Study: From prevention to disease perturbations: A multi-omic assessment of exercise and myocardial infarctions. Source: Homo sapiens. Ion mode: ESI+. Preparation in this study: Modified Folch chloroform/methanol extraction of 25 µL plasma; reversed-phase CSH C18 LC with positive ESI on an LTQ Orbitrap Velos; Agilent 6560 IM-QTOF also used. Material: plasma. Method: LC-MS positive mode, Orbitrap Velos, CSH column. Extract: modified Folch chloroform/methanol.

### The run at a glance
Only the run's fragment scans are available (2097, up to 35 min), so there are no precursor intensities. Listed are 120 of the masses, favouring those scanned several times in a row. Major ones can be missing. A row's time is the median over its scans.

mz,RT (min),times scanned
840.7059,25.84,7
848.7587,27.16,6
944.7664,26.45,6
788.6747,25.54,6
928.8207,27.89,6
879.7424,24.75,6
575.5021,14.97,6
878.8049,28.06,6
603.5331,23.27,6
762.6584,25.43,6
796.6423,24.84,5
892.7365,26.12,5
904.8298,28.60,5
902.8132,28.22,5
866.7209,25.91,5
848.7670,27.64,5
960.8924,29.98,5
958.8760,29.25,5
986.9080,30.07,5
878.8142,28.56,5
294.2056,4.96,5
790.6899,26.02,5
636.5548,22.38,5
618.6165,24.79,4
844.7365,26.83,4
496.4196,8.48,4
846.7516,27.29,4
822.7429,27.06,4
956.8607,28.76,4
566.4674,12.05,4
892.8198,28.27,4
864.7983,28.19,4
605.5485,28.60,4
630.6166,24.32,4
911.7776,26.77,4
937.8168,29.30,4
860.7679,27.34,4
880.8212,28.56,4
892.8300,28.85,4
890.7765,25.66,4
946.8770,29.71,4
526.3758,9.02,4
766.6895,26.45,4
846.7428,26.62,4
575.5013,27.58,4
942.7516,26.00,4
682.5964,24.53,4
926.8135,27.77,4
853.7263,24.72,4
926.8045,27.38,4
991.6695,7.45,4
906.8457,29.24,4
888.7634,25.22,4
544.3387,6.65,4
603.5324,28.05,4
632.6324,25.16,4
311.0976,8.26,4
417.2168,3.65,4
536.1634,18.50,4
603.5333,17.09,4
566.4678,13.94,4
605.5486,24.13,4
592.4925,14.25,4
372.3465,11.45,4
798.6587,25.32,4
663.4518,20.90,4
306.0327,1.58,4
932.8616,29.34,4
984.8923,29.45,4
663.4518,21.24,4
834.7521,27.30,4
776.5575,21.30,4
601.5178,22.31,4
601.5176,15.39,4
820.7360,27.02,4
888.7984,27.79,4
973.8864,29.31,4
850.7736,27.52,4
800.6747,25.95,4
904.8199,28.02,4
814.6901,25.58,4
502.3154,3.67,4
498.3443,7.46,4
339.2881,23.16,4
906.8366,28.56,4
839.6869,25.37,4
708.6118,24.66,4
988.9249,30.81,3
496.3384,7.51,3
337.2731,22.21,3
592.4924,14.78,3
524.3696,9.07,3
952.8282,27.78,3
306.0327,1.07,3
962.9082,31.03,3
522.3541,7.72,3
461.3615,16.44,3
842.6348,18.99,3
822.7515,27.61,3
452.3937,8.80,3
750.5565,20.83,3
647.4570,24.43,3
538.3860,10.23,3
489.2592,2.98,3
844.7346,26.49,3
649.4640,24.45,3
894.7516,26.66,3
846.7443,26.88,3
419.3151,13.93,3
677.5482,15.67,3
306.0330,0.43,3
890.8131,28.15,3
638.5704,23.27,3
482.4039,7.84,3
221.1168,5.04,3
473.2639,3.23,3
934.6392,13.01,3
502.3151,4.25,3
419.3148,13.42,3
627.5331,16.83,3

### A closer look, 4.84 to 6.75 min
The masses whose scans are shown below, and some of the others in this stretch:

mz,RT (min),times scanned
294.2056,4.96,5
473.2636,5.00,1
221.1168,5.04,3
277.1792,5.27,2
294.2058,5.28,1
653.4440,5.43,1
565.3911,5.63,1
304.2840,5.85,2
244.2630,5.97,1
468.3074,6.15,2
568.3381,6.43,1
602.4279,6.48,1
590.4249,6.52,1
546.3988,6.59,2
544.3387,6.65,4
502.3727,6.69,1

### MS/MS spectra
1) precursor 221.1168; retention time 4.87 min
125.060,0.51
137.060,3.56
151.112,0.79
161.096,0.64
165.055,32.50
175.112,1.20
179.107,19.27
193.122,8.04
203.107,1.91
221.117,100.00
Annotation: Assigned ions: 179.107 C11H15O2+, 165.055 C9H9O3+. Ion formula C13H17O3+; adduct and structure open.

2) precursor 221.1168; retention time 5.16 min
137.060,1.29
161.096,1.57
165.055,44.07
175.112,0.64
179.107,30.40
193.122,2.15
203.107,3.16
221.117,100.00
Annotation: Assigned product ions: 203.107 C13H15O2+, 193.122 C12H17O2+, 179.107 C11H15O2+, 165.055 C9H9O3+. Ion formula C13H17O3+; adduct and structure open.

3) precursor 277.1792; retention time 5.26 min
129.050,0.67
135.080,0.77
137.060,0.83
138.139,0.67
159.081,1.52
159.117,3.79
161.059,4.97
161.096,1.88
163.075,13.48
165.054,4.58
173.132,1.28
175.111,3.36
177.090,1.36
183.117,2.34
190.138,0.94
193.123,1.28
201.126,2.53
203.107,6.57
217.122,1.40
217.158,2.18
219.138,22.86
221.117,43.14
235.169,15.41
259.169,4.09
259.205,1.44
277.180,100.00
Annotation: Peaks explained: 235.169 C15H23O2+, 221.117 C13H17O3+, 219.138 C14H19O2+. Ion formula C17H25O3+; adduct and structure open.

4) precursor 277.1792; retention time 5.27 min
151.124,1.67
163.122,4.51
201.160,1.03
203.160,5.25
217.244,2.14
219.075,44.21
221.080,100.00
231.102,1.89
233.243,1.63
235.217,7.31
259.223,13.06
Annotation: Ion formula C17H25O3+; adduct and structure open. A better scan would help confirm this. Much of the strong signal is not assigned to this ion.

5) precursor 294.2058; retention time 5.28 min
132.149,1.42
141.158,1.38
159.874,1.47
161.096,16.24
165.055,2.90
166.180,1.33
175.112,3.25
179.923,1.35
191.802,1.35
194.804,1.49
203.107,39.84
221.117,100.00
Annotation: Assigned ions: 221.117 C13H17O3+, 161.096 C11H13O+. Ion formula C17H28NO3+; adduct and structure open. Likely class: Benzene and substituted derivatives.

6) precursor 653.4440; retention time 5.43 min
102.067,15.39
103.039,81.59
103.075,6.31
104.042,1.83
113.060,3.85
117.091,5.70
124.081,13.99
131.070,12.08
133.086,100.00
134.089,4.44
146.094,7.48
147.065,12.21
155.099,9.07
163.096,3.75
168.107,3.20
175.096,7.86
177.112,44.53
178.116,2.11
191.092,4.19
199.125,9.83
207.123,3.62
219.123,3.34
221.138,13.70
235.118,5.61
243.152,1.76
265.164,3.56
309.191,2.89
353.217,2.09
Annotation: Small ions: 147.065 C6H11O4+, 133.086 C6H13O3+, 131.070 C6H11O3+, 103.075 C5H11O2+, 103.039 C4H7O3+.

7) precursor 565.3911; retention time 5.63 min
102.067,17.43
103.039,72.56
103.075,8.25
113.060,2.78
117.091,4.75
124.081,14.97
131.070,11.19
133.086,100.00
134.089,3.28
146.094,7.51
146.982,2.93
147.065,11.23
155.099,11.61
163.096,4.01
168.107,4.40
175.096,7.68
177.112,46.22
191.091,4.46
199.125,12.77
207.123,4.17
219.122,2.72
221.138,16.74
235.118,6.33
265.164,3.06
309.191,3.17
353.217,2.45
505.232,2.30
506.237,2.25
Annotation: Small ions: 147.065 C6H11O4+, 133.086 C6H13O3+, 131.070 C6H11O3+, 103.075 C5H11O2+, 103.039 C4H7O3+.

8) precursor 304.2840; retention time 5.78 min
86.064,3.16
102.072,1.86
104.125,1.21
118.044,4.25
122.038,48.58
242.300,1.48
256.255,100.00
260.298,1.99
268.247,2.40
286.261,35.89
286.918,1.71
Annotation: Tentative composition C17H38NO3+. A better scan would help confirm this. Much of the strong signal is not assigned to this ion.

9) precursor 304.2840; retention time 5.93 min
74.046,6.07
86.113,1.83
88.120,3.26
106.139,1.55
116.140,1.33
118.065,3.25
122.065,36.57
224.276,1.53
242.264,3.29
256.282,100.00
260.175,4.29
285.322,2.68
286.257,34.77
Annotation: Tentative composition C17H38NO3+. A better scan would help confirm this. Much of the strong signal is not assigned to this ion.

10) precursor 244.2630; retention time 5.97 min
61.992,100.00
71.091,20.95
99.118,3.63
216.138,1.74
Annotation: Ion formula C15H34NO+; adduct and structure open. Much of the strong signal is not assigned to this ion.

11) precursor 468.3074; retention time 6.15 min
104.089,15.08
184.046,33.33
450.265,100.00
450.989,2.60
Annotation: Tentative composition C22H47NO7P+. Much of the strong signal is not assigned to this ion.

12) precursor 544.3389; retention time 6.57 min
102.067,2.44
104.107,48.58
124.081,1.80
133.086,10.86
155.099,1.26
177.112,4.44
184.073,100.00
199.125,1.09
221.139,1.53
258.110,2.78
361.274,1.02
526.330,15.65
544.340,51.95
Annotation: Lipid: LPC 20:4 (C28H50NO7P, [M+H]+). The chain is known only by its carbons and double bonds.

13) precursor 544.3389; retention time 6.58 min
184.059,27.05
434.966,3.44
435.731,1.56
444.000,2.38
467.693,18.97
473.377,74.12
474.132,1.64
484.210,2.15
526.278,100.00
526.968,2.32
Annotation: Ion formula C28H51NO7P+; adduct and structure open. A better scan would help confirm this. Much of the strong signal is not assigned to this ion.

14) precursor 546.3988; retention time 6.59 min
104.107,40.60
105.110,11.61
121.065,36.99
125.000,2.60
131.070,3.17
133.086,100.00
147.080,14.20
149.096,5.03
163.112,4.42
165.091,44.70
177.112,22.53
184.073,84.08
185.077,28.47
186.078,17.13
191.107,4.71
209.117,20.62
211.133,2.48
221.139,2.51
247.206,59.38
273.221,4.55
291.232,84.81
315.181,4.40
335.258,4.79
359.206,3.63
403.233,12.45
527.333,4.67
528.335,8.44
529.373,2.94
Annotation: Small ions: 149.096 C10H13O+, 133.086 C6H13O3+, 121.065 C8H9O+, 104.107 C5H14NO+.

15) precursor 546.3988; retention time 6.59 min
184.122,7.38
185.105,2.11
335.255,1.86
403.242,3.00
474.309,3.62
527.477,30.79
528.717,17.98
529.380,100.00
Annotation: Ion formula C29H56NO8+; adduct and structure open. A better scan would help confirm this.

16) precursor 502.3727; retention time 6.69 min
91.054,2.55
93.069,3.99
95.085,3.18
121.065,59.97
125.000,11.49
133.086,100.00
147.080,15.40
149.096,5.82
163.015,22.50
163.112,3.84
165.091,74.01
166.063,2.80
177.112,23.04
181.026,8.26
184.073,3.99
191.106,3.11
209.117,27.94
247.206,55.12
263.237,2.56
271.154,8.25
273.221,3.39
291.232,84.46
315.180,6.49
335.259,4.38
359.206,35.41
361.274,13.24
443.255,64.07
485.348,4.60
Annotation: [M+NH4]+ of C27H48O7; best candidate, uncertain: CCCCCCCCCc1ccc(OCCOCCOCCOCCOCCOCCO)cc1.
Possible structures for C27H48O7 [M+NH4]+ (probability):
- CCCCCCCCCc1ccc(OCCOCCOCCOCCOCCOCCO)cc1 0.51
- none of these 0.49

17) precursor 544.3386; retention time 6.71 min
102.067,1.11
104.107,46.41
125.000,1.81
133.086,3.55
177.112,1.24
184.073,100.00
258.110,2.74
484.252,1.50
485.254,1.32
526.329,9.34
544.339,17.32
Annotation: Assigned ions: 526.329 C28H49NO6P+, 184.073 C5H15NO4P+, 104.107 C5H14NO+. lysophosphatidylcholine; LPC 20:4; C28H50NO7P; [M+H]+.

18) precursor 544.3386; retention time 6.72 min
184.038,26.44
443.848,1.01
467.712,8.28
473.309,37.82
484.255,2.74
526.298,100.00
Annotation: Ion formula C28H51NO7P+; adduct and structure open. A better scan would help confirm this. Much of the strong signal is not assigned to this ion.

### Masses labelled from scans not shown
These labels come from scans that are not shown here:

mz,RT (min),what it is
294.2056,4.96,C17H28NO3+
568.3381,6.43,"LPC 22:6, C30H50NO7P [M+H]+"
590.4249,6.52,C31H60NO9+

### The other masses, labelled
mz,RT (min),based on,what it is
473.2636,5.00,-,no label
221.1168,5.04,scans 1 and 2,C13H17O3+
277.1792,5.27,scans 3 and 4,C17H25O3+
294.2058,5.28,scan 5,C17H28NO3+
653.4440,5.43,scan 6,no label
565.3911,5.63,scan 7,no label
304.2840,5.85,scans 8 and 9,tentatively C17H38NO3+ (the spectrum may be mixed)
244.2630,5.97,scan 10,probably C15H34NO+ (the spectrum may be mixed)
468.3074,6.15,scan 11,tentatively C22H47NO7P+ (the spectrum may be mixed)
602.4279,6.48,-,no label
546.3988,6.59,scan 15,probably C29H56NO8+
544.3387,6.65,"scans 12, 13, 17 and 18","LPC 20:4, C28H50NO7P [M+H]+"
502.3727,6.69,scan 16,"tentatively CCCCCCCCCc1ccc(OCCOCCOCCOCCOCCOCCO)cc1, C27H48O7 [M+NH4]+, usually a lab contaminant"